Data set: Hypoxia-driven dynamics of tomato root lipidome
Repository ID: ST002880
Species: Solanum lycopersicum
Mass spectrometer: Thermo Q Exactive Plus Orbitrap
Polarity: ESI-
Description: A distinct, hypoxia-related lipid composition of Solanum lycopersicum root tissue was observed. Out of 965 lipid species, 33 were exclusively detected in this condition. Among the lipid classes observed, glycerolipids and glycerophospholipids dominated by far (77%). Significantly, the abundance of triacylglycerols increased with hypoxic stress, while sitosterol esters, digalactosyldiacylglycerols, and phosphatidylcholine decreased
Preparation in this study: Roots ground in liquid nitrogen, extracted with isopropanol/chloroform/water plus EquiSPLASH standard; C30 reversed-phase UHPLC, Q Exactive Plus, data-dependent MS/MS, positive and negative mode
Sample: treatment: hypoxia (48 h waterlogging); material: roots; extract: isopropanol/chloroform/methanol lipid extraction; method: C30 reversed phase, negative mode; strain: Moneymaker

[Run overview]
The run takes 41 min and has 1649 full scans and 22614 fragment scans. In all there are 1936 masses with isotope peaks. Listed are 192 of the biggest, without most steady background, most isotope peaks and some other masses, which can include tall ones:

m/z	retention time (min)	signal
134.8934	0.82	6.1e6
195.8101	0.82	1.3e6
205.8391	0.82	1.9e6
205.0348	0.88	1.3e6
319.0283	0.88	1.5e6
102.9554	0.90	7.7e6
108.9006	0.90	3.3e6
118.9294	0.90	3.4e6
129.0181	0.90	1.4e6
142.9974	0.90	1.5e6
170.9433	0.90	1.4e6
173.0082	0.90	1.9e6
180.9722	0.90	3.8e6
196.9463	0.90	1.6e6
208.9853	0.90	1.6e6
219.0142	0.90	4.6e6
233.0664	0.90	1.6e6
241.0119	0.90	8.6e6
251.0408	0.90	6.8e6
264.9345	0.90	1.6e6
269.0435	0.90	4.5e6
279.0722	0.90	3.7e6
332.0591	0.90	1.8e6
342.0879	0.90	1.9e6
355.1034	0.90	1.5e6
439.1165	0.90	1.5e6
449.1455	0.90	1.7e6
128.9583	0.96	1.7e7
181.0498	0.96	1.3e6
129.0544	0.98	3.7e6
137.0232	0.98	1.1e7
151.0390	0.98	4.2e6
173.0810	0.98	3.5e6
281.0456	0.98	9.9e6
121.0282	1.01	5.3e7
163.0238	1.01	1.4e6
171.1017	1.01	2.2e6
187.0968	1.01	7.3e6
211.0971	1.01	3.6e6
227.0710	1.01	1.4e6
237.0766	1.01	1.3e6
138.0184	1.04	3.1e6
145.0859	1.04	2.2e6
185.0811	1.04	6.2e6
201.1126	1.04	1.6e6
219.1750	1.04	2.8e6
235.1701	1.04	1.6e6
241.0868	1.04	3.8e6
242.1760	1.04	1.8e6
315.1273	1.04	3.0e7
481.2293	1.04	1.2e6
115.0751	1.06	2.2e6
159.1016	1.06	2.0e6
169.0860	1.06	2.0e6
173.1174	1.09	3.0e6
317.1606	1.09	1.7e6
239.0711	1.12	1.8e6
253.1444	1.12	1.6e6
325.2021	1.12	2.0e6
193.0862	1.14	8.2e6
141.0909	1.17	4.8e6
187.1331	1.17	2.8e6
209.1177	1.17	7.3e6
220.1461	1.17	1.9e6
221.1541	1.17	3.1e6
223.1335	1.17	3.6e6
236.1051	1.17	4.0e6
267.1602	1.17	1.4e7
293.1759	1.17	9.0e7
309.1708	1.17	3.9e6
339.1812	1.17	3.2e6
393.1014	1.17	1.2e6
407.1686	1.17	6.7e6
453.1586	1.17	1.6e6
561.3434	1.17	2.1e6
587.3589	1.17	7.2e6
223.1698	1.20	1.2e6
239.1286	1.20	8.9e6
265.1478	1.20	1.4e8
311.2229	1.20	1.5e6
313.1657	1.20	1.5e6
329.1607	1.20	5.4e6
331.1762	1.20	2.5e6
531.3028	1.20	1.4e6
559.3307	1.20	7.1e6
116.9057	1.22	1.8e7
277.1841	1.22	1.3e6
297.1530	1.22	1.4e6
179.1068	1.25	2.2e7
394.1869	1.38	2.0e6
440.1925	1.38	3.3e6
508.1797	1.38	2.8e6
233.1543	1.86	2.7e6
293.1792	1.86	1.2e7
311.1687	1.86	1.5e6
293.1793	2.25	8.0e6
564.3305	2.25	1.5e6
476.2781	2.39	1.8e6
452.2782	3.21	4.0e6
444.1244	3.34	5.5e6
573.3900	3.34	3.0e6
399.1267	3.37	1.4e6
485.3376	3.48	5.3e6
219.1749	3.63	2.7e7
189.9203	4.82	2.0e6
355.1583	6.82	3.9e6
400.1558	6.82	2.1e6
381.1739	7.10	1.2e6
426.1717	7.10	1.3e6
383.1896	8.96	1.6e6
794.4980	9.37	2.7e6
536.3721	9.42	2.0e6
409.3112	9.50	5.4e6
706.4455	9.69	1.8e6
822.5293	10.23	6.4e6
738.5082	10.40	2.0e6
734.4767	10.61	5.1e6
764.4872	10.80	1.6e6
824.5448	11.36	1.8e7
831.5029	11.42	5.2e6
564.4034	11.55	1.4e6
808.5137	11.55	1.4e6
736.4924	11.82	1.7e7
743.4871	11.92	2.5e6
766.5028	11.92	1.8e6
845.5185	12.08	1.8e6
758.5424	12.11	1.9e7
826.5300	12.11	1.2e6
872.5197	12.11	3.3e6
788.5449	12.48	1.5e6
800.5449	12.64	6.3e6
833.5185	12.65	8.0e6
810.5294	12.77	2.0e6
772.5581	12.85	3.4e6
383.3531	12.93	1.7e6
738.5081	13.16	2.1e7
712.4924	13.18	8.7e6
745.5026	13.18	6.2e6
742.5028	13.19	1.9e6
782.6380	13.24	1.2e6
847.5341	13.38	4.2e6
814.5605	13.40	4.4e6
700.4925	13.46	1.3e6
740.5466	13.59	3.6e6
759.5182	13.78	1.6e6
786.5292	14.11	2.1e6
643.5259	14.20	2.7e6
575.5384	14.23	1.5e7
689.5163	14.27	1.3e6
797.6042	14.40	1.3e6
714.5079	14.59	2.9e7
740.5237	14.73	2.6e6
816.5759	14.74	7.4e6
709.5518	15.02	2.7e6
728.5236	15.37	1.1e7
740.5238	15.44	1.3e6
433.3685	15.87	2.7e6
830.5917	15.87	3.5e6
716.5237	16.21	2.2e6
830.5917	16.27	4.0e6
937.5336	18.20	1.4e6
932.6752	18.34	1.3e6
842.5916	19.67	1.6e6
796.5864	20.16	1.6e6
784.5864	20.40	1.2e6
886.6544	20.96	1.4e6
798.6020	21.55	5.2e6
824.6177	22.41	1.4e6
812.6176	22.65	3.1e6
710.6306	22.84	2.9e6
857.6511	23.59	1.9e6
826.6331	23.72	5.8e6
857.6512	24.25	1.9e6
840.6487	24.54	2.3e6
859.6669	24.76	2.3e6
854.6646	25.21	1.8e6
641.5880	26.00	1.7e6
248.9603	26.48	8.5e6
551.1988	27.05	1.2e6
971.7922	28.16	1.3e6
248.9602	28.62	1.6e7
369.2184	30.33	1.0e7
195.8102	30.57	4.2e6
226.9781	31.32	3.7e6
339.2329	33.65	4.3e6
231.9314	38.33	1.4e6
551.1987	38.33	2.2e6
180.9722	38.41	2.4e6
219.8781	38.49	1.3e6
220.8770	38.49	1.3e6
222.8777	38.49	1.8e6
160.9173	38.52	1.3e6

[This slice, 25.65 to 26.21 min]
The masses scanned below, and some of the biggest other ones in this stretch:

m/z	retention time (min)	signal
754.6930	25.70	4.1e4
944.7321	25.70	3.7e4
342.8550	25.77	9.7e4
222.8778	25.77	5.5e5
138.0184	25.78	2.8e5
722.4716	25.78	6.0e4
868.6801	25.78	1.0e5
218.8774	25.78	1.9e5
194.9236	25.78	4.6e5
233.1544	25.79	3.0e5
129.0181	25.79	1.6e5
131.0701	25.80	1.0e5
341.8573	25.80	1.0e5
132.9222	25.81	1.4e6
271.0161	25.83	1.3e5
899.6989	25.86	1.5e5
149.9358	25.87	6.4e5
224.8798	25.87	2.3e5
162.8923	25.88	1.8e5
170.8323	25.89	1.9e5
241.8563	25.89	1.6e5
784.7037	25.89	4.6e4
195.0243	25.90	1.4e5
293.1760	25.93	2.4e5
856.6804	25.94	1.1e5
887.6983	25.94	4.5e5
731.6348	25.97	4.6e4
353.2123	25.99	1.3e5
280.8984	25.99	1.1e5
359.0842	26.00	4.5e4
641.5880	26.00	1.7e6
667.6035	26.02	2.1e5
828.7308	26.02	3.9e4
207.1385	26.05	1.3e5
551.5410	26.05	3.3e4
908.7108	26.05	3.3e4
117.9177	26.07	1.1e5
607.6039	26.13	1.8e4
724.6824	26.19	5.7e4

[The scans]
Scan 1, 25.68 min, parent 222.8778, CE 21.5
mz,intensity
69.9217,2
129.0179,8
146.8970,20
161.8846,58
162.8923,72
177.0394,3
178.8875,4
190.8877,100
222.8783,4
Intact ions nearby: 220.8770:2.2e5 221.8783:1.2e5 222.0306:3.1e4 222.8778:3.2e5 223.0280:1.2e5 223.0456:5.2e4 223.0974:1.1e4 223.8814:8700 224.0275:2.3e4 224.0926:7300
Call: Reads as inorganic or metal-containing ion.

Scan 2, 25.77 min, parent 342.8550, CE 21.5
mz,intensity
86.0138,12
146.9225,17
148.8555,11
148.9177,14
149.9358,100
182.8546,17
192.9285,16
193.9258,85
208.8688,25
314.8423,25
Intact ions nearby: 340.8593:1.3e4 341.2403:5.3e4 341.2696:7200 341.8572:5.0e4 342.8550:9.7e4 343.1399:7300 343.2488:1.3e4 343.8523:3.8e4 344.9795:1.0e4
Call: Reads as inorganic or metal-containing ion.

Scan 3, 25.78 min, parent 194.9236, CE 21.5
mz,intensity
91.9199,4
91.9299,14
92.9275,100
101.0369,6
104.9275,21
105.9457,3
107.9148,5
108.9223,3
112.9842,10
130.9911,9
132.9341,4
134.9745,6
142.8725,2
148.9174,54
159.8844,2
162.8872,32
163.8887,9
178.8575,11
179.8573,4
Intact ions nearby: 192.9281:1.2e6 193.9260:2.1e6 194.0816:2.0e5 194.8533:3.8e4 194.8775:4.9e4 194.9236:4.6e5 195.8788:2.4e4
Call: Reads as inorganic or metal-containing ion.

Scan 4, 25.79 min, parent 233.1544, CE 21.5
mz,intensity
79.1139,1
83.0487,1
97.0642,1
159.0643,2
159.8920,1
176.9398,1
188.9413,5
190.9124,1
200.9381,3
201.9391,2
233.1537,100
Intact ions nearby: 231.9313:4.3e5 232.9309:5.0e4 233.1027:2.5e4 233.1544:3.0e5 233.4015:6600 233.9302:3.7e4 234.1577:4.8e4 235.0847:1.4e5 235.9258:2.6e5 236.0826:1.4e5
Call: Reads as inorganic or metal-containing ion. This scan alone may not settle the call.

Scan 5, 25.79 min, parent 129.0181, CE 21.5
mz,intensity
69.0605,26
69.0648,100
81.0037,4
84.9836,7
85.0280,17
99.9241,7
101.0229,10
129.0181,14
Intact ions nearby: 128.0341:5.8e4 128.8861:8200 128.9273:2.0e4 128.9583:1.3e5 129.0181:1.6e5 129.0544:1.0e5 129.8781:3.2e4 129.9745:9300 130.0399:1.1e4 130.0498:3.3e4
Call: Reads as inorganic or metal-containing ion. This scan alone may not settle the call. The spectrum may be mixed.

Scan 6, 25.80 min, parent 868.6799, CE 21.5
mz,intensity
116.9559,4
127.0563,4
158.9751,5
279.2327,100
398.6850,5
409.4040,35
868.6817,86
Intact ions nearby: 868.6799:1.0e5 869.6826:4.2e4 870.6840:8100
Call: Best ion formula, uncertain: C50H95NO8P-.
Peak formulas, by exact mass:
- 279.2327 C18H31O2-
- 409.4040 C27H53O2-
- 868.6817 C50H95NO8P- precursor

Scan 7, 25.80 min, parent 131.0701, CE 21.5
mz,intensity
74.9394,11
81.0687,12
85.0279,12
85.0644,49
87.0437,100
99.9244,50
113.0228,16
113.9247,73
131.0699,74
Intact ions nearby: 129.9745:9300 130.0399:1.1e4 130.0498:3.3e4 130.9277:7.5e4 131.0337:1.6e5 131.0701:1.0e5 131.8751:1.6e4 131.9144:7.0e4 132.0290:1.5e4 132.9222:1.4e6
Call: Neutral losses: CH2O2 to 85.0644. Formula: undetermined. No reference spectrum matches. The spectrum may be mixed.

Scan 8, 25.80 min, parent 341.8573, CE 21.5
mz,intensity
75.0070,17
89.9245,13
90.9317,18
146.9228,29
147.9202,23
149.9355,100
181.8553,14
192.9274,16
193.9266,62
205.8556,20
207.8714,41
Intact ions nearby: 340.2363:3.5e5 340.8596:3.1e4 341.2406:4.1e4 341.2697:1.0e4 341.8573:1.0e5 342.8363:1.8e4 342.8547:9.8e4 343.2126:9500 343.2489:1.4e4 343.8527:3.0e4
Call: Reads as inorganic or metal-containing ion.

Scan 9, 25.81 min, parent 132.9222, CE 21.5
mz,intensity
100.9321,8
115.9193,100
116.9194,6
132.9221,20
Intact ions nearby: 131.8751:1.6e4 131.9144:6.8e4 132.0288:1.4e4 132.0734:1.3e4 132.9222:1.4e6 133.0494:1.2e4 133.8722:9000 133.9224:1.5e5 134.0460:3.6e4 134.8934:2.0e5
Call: Reads as inorganic or metal-containing ion. This scan alone may not settle the call.

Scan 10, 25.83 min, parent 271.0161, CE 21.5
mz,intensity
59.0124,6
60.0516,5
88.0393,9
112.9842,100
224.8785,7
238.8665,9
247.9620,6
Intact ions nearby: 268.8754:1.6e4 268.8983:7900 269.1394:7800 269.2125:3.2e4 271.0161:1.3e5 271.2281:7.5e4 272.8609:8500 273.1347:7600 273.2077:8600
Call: Reads as inorganic or metal-containing ion.

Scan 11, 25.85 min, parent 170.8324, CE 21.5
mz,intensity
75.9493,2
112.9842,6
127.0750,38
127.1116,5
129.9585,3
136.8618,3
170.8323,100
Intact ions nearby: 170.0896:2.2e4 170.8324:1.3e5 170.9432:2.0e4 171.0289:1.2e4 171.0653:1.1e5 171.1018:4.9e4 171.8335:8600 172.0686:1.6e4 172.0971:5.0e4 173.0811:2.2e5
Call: Reads as inorganic or metal-containing ion. This scan alone may not settle the call. The spectrum may be mixed.

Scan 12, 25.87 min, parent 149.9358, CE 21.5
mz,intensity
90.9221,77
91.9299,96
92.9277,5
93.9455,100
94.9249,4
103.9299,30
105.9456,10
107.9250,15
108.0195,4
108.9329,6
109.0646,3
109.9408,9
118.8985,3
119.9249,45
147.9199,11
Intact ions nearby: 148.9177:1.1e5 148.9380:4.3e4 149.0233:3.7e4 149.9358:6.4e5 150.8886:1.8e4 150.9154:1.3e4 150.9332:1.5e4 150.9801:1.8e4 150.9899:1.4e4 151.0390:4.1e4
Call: Reads as inorganic or metal-containing ion.

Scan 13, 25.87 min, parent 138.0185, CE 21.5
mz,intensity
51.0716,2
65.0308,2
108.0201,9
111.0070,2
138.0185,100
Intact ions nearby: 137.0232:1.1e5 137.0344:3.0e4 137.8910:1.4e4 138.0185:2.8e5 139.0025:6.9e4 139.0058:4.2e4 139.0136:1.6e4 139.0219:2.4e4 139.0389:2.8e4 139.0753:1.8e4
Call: Reads as inorganic or metal-containing ion. This scan alone may not settle the call.

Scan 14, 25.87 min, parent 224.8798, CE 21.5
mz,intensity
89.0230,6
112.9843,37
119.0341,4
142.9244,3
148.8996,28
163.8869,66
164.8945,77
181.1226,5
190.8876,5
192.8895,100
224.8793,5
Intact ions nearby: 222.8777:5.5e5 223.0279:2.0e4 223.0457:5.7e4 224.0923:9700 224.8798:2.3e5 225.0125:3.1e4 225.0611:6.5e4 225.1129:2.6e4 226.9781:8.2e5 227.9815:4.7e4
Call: Reads as inorganic or metal-containing ion.

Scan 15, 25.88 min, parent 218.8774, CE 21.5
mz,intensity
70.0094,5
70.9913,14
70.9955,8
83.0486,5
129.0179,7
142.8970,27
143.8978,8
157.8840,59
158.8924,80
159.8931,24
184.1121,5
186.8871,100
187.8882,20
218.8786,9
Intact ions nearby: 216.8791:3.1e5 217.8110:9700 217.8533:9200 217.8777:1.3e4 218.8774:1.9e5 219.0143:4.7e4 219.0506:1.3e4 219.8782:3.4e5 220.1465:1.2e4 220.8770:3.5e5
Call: Reads as inorganic or metal-containing ion.

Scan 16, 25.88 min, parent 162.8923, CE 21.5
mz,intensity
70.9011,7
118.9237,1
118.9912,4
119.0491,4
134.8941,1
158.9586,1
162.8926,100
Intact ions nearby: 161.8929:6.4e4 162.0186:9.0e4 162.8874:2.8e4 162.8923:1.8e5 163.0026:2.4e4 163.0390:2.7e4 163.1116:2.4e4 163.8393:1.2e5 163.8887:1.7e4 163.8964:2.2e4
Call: Reads as inorganic or metal-containing ion.

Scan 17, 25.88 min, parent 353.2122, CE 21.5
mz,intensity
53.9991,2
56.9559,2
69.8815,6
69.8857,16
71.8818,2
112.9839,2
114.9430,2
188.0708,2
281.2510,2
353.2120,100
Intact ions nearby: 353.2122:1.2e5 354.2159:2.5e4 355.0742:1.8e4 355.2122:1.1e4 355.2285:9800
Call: Best ion formula, uncertain: C23H29O3-. This scan alone may not settle the call.

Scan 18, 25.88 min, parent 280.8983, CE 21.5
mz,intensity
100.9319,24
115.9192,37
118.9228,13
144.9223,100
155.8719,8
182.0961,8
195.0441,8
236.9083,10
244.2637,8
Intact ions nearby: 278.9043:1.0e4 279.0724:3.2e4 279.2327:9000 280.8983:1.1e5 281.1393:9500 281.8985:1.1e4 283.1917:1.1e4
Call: Reads as inorganic or metal-containing ion.

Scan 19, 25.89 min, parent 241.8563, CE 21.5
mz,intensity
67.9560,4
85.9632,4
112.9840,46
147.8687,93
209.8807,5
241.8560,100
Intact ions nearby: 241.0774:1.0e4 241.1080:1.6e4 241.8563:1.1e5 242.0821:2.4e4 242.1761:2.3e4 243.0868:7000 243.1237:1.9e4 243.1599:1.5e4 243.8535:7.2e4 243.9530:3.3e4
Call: Reads as inorganic or metal-containing ion. This scan alone may not settle the call.

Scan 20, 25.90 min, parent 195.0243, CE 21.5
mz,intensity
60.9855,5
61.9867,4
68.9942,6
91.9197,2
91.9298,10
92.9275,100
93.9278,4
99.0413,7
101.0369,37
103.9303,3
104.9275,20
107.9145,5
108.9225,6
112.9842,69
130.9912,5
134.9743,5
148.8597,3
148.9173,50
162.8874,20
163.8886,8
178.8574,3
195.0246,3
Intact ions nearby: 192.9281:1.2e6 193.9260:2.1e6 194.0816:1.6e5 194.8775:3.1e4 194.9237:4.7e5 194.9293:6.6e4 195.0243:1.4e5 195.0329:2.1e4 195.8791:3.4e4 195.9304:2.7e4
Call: Reads as inorganic or metal-containing ion. The spectrum may be mixed.

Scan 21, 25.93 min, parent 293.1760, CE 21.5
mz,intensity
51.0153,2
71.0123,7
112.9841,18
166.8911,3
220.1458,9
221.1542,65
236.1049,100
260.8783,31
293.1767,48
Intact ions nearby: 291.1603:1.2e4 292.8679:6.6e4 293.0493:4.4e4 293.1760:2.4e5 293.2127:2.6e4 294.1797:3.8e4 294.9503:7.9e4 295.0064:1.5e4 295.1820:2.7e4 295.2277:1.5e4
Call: C17H25O4-; most likely C17H26O4 as [M-H]-. No structure assigned.
Structure candidates for C17H26O4 [M-H]-, most likely first:
- 37% CC(C)(C)C1=CC(O)(CCC(=O)O)C=C(C(C)(C)C)C1=O
- 4% CCOC(=O)C1=CC(O)(C(C)(C)C)C(=O)C(C(C)(C)C)=C1
- 4% (3,5-ditert-butyl-4-hydroxyphenyl) 3-hydroxypropanoate, CC(C)(C)c1cc(OC(=O)CCO)cc(C(C)(C)C)c1O
- 55% something else
Peak formulas, by exact mass:
- 221.1542 C14H21O2- (C3H4O2 lost)
- 236.1049 C13H16O4-•
- 293.1767 C17H25O4- precursor

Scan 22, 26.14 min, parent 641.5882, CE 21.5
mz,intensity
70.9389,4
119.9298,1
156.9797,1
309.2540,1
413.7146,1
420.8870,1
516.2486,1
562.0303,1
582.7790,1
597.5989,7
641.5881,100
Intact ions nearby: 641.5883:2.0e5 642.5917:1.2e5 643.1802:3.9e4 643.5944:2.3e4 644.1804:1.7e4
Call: Reads as inorganic or metal-containing ion.

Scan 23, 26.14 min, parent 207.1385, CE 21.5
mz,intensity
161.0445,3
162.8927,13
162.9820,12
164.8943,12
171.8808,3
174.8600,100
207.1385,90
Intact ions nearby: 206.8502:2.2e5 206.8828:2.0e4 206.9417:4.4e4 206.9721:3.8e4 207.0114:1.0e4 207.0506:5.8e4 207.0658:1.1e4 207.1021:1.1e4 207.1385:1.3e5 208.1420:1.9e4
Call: The ion is C13H19O2-. May be an in-source fragment. Much of the strong signal is not assigned to this ion. The spectrum may be mixed.

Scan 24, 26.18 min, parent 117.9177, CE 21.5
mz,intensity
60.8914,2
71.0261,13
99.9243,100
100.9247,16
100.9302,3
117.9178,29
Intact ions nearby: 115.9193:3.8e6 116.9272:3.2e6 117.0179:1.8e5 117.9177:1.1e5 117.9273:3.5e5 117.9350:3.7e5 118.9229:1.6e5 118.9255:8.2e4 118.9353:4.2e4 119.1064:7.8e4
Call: Reads as inorganic or metal-containing ion. This scan alone may not settle the call. The spectrum may be mixed.

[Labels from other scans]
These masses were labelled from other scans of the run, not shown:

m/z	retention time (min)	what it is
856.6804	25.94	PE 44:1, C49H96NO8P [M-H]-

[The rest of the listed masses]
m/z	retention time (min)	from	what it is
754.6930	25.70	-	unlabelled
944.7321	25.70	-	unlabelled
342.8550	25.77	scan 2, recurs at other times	probably an inorganic or metal-containing ion (perhaps background, or a peak's tail)
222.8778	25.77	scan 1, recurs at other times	probably an inorganic or metal-containing ion (perhaps background, or a peak's tail)
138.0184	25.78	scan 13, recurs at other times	probably an inorganic or metal-containing ion (perhaps background, or a peak's tail)
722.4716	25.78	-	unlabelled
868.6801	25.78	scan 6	tentatively C50H95NO8P-
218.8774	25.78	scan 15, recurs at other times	probably an inorganic or metal-containing ion (perhaps background, or a peak's tail)
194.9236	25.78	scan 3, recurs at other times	probably an inorganic or metal-containing ion (perhaps background, or a peak's tail)
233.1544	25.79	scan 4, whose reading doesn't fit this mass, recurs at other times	unlabelled (perhaps background, or a peak's tail)
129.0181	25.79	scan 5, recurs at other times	probably an inorganic or metal-containing ion (perhaps background, or a peak's tail)
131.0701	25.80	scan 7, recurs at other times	unlabelled (perhaps background, or a peak's tail)
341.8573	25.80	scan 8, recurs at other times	probably an inorganic or metal-containing ion (perhaps background, or a peak's tail)
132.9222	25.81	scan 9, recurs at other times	probably an inorganic or metal-containing ion (perhaps background, or a peak's tail)
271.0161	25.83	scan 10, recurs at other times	probably an inorganic or metal-containing ion (perhaps background, or a peak's tail)
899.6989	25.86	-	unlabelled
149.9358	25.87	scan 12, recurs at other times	probably an inorganic or metal-containing ion (perhaps background, or a peak's tail)
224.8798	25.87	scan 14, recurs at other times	probably an inorganic or metal-containing ion (perhaps background, or a peak's tail)
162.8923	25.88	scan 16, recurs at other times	probably an inorganic or metal-containing ion (perhaps background, or a peak's tail)
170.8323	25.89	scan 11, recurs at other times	probably an inorganic or metal-containing ion (perhaps background, or a peak's tail)
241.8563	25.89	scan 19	probably an inorganic or metal-containing ion
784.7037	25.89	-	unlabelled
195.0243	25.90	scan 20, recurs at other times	probably an inorganic or metal-containing ion (perhaps background, or a peak's tail)
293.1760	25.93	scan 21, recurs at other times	probably C17H26O4 [M-H]- (perhaps background, or a peak's tail)
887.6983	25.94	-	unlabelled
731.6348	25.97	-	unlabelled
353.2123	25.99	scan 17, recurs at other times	tentatively C23H29O3- (perhaps background, or a peak's tail)
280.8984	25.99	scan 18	probably an inorganic or metal-containing ion
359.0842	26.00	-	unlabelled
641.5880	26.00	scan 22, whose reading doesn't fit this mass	unlabelled
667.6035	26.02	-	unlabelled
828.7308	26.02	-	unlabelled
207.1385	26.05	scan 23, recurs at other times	probably C13H19O2- (the spectrum may be mixed) (perhaps background, or a peak's tail)
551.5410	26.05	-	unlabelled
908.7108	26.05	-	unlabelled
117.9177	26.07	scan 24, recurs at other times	probably an inorganic or metal-containing ion (perhaps background, or a peak's tail)
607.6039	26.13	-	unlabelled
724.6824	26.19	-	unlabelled